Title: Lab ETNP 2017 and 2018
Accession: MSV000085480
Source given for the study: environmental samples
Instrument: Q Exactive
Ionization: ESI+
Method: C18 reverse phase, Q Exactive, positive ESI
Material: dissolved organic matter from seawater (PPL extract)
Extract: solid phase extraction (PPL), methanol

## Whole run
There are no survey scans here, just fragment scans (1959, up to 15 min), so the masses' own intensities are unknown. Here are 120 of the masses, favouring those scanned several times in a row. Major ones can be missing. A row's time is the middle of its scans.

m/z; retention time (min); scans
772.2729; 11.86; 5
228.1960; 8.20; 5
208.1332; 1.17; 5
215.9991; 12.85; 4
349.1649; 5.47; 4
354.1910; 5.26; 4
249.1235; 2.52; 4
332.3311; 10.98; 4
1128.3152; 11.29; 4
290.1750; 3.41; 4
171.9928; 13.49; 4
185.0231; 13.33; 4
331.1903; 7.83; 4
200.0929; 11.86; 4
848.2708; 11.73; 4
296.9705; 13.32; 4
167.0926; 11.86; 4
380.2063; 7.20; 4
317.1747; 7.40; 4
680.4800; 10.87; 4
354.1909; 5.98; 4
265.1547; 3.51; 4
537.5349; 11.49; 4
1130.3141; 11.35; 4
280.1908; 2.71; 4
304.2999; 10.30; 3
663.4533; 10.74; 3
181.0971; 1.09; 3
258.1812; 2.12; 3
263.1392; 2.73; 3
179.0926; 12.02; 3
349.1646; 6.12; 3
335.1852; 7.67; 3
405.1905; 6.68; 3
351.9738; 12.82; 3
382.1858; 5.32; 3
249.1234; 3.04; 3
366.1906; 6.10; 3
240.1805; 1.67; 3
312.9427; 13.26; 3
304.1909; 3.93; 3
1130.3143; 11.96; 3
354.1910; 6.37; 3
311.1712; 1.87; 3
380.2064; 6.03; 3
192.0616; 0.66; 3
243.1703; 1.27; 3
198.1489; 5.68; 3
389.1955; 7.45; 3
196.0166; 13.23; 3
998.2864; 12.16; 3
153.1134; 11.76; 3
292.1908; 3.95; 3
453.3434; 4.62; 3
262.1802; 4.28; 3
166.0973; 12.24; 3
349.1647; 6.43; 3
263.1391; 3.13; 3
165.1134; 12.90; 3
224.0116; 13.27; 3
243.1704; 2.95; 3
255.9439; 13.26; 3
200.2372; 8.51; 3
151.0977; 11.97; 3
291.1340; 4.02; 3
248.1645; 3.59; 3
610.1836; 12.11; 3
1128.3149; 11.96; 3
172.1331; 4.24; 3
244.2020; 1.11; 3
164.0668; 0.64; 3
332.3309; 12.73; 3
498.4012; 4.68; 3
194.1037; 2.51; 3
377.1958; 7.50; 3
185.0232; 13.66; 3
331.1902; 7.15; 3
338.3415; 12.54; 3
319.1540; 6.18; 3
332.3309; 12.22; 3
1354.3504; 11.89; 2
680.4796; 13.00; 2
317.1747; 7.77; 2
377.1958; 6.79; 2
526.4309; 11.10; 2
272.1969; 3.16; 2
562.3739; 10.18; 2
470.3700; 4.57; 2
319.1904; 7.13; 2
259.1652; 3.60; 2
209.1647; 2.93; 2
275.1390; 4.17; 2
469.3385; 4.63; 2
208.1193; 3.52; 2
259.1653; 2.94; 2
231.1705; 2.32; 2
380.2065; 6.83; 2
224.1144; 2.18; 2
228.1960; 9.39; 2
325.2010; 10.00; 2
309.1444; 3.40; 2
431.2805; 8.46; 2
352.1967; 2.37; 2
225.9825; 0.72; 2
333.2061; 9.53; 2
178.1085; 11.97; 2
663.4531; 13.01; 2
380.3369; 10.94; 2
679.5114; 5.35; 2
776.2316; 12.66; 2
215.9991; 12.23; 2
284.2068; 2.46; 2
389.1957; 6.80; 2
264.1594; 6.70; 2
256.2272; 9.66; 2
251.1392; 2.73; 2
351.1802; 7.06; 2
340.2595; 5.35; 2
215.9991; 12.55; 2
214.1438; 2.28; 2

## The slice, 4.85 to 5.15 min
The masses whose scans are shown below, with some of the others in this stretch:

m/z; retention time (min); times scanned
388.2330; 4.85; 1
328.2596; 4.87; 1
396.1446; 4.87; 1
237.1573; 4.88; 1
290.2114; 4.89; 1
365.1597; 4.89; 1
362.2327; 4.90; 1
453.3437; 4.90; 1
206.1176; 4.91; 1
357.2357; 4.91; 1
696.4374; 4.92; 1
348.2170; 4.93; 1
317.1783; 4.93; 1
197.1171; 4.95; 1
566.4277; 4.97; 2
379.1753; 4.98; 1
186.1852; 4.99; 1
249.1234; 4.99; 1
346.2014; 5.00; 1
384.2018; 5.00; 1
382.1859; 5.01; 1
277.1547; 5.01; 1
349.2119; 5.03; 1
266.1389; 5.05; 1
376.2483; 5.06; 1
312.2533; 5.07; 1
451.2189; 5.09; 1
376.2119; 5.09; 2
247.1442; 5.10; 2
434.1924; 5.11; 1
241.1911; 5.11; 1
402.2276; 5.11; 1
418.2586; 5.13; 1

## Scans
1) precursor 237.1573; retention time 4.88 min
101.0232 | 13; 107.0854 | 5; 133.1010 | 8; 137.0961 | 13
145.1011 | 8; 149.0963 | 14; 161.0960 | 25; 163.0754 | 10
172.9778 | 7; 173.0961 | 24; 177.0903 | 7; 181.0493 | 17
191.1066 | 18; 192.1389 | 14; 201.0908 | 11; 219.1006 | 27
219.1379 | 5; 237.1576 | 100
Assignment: Composition C11H22N2NaO2+; not identified further. This ion alone may not settle the call.

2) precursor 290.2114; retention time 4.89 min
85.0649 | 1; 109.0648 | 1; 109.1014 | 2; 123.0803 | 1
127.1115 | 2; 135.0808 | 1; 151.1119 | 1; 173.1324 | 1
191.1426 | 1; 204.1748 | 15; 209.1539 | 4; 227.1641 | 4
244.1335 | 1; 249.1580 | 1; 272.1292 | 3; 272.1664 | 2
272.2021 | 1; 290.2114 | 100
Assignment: Composition C18H28NO2+; not identified further.
Assigned peaks: 85.0649: C5H9O+ | 109.0648: C7H9O+ | 109.1014: C8H13+ | 123.0803: C8H11O+ | 127.1115: C8H15O+ | 135.0808: C9H11O+ | 151.1119: C10H15O+ | 173.1324: C13H17+ | 191.1426: C13H19O+ | 204.1748: C14H22N+ | 209.1539: C13H21O2+ | 290.2114: C18H28NO2+ (precursor)

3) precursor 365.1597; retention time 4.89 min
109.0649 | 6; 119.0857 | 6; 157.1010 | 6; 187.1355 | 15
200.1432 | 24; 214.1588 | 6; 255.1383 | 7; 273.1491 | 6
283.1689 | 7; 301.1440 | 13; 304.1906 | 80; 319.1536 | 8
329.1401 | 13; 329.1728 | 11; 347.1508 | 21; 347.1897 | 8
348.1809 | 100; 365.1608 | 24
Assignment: Ion C19H25O7+, likely [M+H]+ of C19H24O7; structure open. Much of the strong signal is not assigned to this ion.

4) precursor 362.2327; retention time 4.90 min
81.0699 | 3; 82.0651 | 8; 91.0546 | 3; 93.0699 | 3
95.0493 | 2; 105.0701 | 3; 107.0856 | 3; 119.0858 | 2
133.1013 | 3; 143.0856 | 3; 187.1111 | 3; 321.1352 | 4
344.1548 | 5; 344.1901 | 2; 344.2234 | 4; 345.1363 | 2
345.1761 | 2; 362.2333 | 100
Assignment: Composition C21H32NO4+; not identified further.
Assigned peaks: 81.0699: C6H9+ | 82.0651: C5H8N+ | 91.0546: C7H7+ | 93.0699: C7H9+ | 95.0493: C6H7O+ | 105.0701: C8H9+ | 107.0856: C8H11+ | 119.0858: C9H11+ | 133.1013: C10H13+ | 143.0856: C11H11+ | 187.1111: C13H15O+ | 362.2333: C21H32NO4+ (precursor)

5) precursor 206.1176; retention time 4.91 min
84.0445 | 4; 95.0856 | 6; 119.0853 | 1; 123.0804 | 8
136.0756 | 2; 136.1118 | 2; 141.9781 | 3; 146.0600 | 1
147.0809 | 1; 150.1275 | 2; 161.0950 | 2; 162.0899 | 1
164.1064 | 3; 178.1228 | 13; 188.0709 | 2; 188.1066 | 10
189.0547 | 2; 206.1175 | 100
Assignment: Composition C12H16NO2+; not identified further.
Assigned peaks: 84.0445: C4H6NO+ | 95.0856: C7H11+ | 119.0853: C9H11+ | 123.0804: C8H11O+ | 136.0756: C8H10NO+ | 136.1118: C9H14N+ | 146.0600: C9H8NO+ | 147.0809: C10H11O+ | 150.1275: C10H16N+ | 164.1064: C10H14NO+ | 178.1228: C11H16NO+ | 188.1066: C12H14NO+ | 206.1175: C12H16NO2+ (precursor)

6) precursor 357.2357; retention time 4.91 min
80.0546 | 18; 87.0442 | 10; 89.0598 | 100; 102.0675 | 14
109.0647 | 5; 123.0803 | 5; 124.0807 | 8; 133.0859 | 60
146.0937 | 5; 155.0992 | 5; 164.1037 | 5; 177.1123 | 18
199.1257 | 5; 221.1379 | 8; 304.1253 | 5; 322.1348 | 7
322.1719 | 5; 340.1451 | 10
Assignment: By mass alone: 133.0859 C6H13O3+, 123.0803 C8H11O+, 89.0598 C4H9O2+, 87.0442 C4H7O2+.

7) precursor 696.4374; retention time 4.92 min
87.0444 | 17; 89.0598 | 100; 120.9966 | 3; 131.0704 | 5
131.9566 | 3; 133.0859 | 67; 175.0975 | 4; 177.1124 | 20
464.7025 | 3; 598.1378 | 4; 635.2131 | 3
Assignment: Likely HO-PEG15-OH, OCCOCCOCCOCCOCCOCCOCCOCCOCCOCCOCCOCCOCCOCCOCCO (C30H62O16, [M+NH4]+). Likely class: Organooxygen compounds.
Ranked candidates for C30H62O16 [M+NH4]+: HO-PEG15-OH, OCCOCCOCCOCCOCCOCCOCCOCCOCCOCCOCCOCCOCCOCCOCCO (89%) | something else (11%)
Assigned peaks: 87.0444: C4H7O2+ | 89.0598: C4H9O2+ from *CCOCCO | 131.0704: C6H11O3+ | 133.0859: C6H13O3+ from *CCOCCOCCO | 177.1124: C8H17O4+ from *CCOCCOCCOCCO

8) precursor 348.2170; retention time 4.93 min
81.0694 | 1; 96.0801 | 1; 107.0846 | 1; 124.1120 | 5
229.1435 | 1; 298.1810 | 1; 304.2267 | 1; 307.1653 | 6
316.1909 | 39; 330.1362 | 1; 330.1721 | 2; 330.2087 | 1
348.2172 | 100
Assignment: Ion C20H30NO4+, likely [M+H]+ of C20H29NO4; structure open.
Assigned peaks: 124.1120: C8H14N+ | 316.1909: C19H26NO3+ | 348.2172: C20H30NO4+ (precursor)

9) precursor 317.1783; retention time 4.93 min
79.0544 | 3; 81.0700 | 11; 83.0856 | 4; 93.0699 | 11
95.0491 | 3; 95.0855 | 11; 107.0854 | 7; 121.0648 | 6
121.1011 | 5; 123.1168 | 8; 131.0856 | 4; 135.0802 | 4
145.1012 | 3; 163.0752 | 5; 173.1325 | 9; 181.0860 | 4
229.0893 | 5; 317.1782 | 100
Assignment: Ranked ion formulas (unconfirmed): C16H29O4S+ 0.63. The first would be C16H28O4S as [M+H]+. If C16H29O4S+: fragments: 229.0893 C11H17O3S+, 181.0860 C10H13O3+, 173.1325 C13H17+, 163.0752 C10H11O2+, 145.1012 C11H13+, 135.0802 C9H11O+, 131.0856 C10H11+, 123.1168 C9H15+, 121.1011 C9H13+, 121.0648 C8H9O+, 107.0854 C8H11+, 95.0855 C7H11+, 95.0491 C6H7O+, 93.0699 C7H9+, 83.0856 C6H11+, 81.0700 C6H9+, 79.0544 C6H7+.

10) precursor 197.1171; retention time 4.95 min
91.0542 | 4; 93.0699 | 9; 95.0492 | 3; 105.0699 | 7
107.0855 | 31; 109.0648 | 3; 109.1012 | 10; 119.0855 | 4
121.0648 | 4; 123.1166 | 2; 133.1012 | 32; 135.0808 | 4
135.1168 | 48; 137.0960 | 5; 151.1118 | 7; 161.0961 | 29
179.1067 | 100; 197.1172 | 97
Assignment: Loliolide, C11H16O3, [M+H]+, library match (level 2). SMILES CC1(C)CC(O)CC2(C)OC(=O)C=C12 Regioisomers cannot be ruled out by MS2. Belongs to Benzofurans.
Assigned peaks: 91.0542: C7H7+ | 93.0699: C7H9+ | 95.0492: C6H7O+ | 105.0699: C8H9+ | 107.0855: C8H11+ | 109.0648: C7H9O+ | 109.1012: C8H13+ | 119.0855: C9H11+ | 121.0648: C8H9O+ | 123.1166: C9H15+ | 133.1012: C10H13+ | 135.0808: C9H11O+ | 135.1168: C10H15+ | 137.0960: C9H13O+ | 151.1118: C10H15O+ | 161.0961: C11H13O+ | 179.1067: C11H15O2+ | 197.1172: C11H17O3+ (precursor)

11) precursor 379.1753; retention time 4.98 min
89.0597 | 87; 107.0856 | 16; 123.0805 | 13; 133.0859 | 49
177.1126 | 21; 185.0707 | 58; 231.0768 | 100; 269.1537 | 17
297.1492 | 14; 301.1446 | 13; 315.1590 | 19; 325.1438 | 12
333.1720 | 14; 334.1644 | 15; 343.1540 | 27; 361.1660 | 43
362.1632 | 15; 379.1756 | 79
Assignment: Ion C20H27O7+, likely [M+H]+ of C20H26O7; structure open.
Ranked candidates for C20H26O7 [M+H]+: Chaparrinone, CC1=CC(=O)C(O)C2(C)C1CC1OC(=O)CC3C(C)C(O)C4(O)OCC13C42 (29%) | something else (71%)
Assigned peaks: 89.0597: C4H9O2+ | 107.0856: C8H11+ | 123.0805: C8H11O+ | 133.0859: C6H13O3+ | 177.1126: C8H17O4+ | 269.1537: C18H21O2+ | 297.1492: C19H21O3+ | 301.1446: C18H21O4+ | 315.1590: C19H23O4+ | 325.1438: C20H21O4+ | 343.1540: C20H23O5+ | 379.1756: C20H27O7+ (precursor)

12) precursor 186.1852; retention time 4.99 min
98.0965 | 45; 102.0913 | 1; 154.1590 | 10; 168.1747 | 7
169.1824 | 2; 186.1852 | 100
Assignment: Ion C11H24NO+, likely [M+H]+ of C11H23NO; structure open.
Ranked candidates for C11H23NO [M+H]+: 1-hexyl-1-oxidopiperidin-1-ium, CCCCCC[N+]1([O-])CCCCC1 (29%) | something else (71%)
Assigned peaks: 98.0965: C6H12N+ | 154.1590: C10H20N+ | 168.1747: C11H22N+ | 186.1852: C11H24NO+ (precursor)

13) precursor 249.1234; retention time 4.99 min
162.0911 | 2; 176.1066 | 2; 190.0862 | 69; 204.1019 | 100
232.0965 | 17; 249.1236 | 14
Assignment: Ion C13H17N2O3+, likely [M+H]+ of C13H16N2O3; structure open.
Ranked candidates for C13H16N2O3 [M+H]+: 2-(5-methoxy-1,3-dimethyl-2-oxoindol-3-yl)acetamide, COc1ccc2c(c1)C(C)(CC(N)=O)C(=O)N2C (30%) | something else (70%)
Assigned peaks: 190.0862: C11H12NO2+ | 204.1019: C12H14NO2+ | 232.0965: C13H14NO3+ | 249.1236: C13H17N2O3+ (precursor)

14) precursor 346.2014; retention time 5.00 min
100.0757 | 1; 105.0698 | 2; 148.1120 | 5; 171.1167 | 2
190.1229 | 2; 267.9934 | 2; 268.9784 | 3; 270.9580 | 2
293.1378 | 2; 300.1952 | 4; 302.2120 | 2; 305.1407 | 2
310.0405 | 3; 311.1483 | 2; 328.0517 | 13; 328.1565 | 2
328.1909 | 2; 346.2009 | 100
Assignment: Ion formula probably C20H28NO4+. This scan alone may not settle the call.

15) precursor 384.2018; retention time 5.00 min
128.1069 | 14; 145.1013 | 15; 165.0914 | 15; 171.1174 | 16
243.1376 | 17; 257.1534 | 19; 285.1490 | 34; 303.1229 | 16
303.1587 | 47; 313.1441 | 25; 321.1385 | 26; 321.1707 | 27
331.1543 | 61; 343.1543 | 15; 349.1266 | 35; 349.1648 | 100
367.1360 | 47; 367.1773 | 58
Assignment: Ion C19H30NO7+, likely [M+NH4]+ of C19H26O7; structure open.
Assigned peaks: 145.1013: C11H13+ | 165.0914: C10H13O2+ | 171.1174: C13H15+ | 243.1376: C16H19O2+ | 257.1534: C17H21O2+ | 285.1490: C18H21O3+ | 303.1229: C17H19O5+ | 303.1587: C18H23O4+ | 313.1441: C19H21O4+ | 321.1707: C18H25O5+ | 331.1543: C19H23O5+ | 349.1648: C19H25O6+

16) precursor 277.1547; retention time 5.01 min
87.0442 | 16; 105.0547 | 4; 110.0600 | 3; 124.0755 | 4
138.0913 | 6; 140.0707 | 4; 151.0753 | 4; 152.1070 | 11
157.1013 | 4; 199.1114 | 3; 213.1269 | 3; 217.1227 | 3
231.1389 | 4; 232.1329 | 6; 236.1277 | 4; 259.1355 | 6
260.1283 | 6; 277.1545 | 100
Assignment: Composition C15H21N2O3+; not identified further. This scan alone may not settle the call.
Assigned peaks: 87.0442: C4H7O2+ | 105.0547: C4H9O3+ | 110.0600: C6H8NO+ | 124.0755: C7H10NO+ | 138.0913: C8H12NO+ | 140.0707: C7H10NO2+ | 151.0753: C9H11O2+ | 152.1070: C9H14NO+ | 157.1013: C12H13+ | 199.1114: C14H15O+ | 217.1227: C14H17O2+ | 232.1329: C14H18NO2+ | 236.1277: C13H18NO3+ | 260.1283: C15H18NO3+ | 277.1545: C15H21N2O3+ (precursor)

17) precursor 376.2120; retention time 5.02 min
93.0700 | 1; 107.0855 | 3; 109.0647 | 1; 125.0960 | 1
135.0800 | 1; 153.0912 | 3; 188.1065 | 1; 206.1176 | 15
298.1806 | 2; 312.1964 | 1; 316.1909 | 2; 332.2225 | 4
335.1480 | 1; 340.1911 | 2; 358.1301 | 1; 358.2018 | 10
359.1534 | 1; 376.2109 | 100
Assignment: Composition C21H30NO5+; not identified further.
Assigned peaks: 93.0700: C7H9+ | 107.0855: C8H11+ | 109.0647: C7H9O+ | 125.0960: C8H13O+ | 135.0800: C9H11O+ | 153.0912: C9H13O2+ | 188.1065: C12H14NO+ | 206.1176: C12H16NO2+ | 298.1806: C19H24NO2+ | 312.1964: C20H26NO2+ | 316.1909: C19H26NO3+ | 332.2225: C20H30NO3+ | 340.1911: C21H26NO3+ | 358.2018: C21H28NO4+ | 376.2109: C21H30NO5+ (precursor)

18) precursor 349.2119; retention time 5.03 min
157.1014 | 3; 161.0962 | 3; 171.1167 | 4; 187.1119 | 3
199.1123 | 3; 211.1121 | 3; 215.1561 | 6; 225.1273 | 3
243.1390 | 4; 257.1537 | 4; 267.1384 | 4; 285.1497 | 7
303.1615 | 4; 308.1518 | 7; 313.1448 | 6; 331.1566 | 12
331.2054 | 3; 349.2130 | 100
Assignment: Probably not a sample metabolite as such: calcium adduct ion, CaC13H33N4O4+.

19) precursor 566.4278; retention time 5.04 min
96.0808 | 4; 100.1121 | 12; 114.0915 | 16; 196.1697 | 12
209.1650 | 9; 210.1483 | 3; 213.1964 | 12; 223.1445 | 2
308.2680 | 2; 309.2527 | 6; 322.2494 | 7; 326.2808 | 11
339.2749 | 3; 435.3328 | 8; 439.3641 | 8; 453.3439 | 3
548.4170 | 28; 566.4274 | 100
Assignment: Ion C30H56N5O5+, likely [M+H]+ of C30H55N5O5; structure open. Likely class: Lactams.
Assigned peaks: 96.0808: C6H10N+ | 100.1121: C6H14N+ | 114.0915: C6H12NO+ | 196.1697: C12H22NO+ | 209.1650: C12H21N2O+ | 210.1483: C12H20NO2+ | 213.1964: C12H25N2O+ | 223.1445: C12H19N2O2+ | 322.2494: C18H32N3O2+ | 326.2808: C18H36N3O2+ | 339.2749: C18H35N4O2+ | 435.3328: C24H43N4O3+ | 439.3641: C24H47N4O3+ | 453.3439: C24H45N4O4+ | 548.4170: C30H54N5O4+ | 566.4274: C30H56N5O5+ (precursor)

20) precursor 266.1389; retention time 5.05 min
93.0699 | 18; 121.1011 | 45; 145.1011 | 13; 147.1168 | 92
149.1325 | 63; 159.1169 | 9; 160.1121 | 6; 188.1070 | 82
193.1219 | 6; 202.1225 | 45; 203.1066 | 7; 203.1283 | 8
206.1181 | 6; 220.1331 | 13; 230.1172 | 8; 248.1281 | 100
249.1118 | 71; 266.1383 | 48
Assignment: Composition C14H20NO4+; not identified further.
Assigned peaks: 93.0699: C7H9+ | 121.1011: C9H13+ | 145.1011: C11H13+ | 147.1168: C11H15+ | 149.1325: C11H17+ | 159.1169: C12H15+ | 160.1121: C11H14N+ | 188.1070: C12H14NO+ | 193.1219: C12H17O2+ | 202.1225: C13H16NO+ | 203.1066: C13H15O2+ | 206.1181: C12H16NO2+ | 220.1331: C13H18NO2+ | 230.1172: C14H16NO2+ | 248.1281: C14H18NO3+ | 249.1118: C14H17O4+ | 266.1383: C14H20NO4+ (precursor)

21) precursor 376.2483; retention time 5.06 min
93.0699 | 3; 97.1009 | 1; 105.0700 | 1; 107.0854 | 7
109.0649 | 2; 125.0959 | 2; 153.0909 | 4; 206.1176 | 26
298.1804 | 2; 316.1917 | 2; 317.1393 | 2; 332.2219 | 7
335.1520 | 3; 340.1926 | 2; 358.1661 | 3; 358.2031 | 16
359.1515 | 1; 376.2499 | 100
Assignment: Ion formula probably C22H34NO4+.
Assigned peaks: 93.0699: C7H9+ | 97.1009: C7H13+ | 105.0700: C8H9+ | 107.0854: C8H11+ | 109.0649: C7H9O+ | 125.0959: C8H13O+ | 153.0909: C9H13O2+ | 206.1176: C12H16NO2+ | 298.1804: C19H24NO2+ | 316.1917: C19H26NO3+ | 332.2219: C20H30NO3+ | 376.2499: C22H34NO4+ (precursor)

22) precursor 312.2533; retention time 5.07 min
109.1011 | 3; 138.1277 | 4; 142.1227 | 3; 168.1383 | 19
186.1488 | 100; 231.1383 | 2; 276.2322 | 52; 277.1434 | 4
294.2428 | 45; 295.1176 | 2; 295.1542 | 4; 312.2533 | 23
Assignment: Ion C18H34NO3+, likely [M+H]+ of C18H33NO3; structure open.
Assigned peaks: 168.1383: C10H18NO+ | 186.1488: C10H20NO2+ | 276.2322: C18H30NO+ | 294.2428: C18H32NO2+ | 312.2533: C18H34NO3+ (precursor)

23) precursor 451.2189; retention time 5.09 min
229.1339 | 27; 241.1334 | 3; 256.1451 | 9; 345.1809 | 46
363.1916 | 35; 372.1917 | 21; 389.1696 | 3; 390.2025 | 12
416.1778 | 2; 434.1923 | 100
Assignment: Ion formula probably C21H31N4O7+.
Assigned peaks: 229.1339: C14H17N2O+ | 256.1451: C15H18N3O+ | 345.1809: C19H25N2O4+ | 363.1916: C19H27N2O5+ | 372.1917: C20H26N3O4+ | 390.2025: C20H28N3O5+ | 434.1923: C21H28N3O7+

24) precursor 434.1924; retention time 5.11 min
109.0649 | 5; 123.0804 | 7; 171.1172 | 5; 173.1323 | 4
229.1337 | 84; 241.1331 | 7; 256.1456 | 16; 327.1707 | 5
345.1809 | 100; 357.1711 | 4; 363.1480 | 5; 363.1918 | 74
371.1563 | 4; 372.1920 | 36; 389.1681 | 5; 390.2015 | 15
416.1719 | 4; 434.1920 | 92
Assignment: Ranked ion formulas (unconfirmed): C21H28N3O7+ 0.65. The first would be C21H27N3O7 as [M+H]+. If C21H28N3O7+: assigned product ions: 390.2015 C20H28N3O5+, 372.1920 C20H26N3O4+, 363.1918 C19H27N2O5+, 345.1809 C19H25N2O4+, 327.1707 C19H23N2O3+, 241.1331 C15H17N2O+, 229.1337 C14H17N2O+, 173.1323 C13H17+, 171.1172 C13H15+, 123.0804 C8H11O+, 109.0649 C7H9O+.

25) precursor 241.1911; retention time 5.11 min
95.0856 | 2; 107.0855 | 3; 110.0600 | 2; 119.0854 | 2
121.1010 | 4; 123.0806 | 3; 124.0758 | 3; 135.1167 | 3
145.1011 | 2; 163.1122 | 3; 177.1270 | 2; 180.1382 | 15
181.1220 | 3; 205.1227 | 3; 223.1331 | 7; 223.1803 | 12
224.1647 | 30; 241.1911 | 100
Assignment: Composition C13H25N2O2+; not identified further.
Assigned peaks: 95.0856: C7H11+ | 107.0855: C8H11+ | 110.0600: C6H8NO+ | 119.0854: C9H11+ | 121.1010: C9H13+ | 123.0806: C8H11O+ | 124.0758: C7H10NO+ | 135.1167: C10H15+ | 145.1011: C11H13+ | 163.1122: C11H15O+ | 177.1270: C12H17O+ | 180.1382: C11H18NO+ | 181.1220: C11H17O2+ | 223.1803: C13H23N2O+ | 224.1647: C13H22NO2+ | 241.1911: C13H25N2O2+ (precursor)

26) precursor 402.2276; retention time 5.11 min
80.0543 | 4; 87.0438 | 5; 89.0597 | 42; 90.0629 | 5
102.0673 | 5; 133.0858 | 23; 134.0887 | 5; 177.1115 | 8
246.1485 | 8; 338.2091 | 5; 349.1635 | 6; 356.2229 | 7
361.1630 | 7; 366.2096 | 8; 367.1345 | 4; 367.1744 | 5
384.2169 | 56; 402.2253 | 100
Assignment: Ion C23H32NO5+, likely [M+H]+ of C23H31NO5; structure open.
Assigned peaks: 87.0438: C4H7O2+ | 246.1485: C15H20NO2+ | 356.2229: C22H30NO3+ | 384.2169: C23H30NO4+ | 402.2253: C23H32NO5+ (precursor)

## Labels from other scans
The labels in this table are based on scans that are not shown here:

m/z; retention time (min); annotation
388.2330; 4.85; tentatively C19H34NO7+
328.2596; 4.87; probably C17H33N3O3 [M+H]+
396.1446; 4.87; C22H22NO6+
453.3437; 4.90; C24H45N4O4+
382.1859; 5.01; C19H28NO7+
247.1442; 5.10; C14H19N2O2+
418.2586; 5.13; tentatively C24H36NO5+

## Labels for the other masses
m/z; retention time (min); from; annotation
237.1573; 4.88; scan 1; probably C11H22N2NaO2+
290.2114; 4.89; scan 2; C18H28NO2+
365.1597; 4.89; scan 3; probably C19H24O7 [M+H]+ (the spectrum may be mixed)
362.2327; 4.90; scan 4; C21H32NO4+
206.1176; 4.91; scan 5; C12H16NO2+
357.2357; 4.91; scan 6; unknown
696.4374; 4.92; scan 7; likely HO-PEG15-OH, C30H62O16 [M+NH4]+, usually a lab contaminant
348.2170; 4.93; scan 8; probably C20H29NO4 [M+H]+
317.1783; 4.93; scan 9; unknown
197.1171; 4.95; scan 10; putatively Loliolide, C11H16O3 [M+H]+
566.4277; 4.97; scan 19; probably C30H55N5O5 [M+H]+
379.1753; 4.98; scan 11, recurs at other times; probably C20H26O7 [M+H]+ (perhaps background, or a peak's tail)
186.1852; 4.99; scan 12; probably C11H23NO [M+H]+
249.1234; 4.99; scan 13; probably C13H16N2O3 [M+H]+
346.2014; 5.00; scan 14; tentatively C20H28NO4+
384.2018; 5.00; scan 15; probably C19H26O7 [M+NH4]+
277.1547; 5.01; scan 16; probably C15H21N2O3+
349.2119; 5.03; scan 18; probably a calcium adduct ion
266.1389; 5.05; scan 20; C14H20NO4+
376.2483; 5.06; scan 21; tentatively C22H34NO4+
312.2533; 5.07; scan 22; probably C18H33NO3 [M+H]+
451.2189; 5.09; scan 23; tentatively C21H31N4O7+
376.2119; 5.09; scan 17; C21H30NO5+
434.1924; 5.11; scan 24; unknown
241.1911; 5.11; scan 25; C13H25N2O2+
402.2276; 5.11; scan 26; probably C23H31NO5 [M+H]+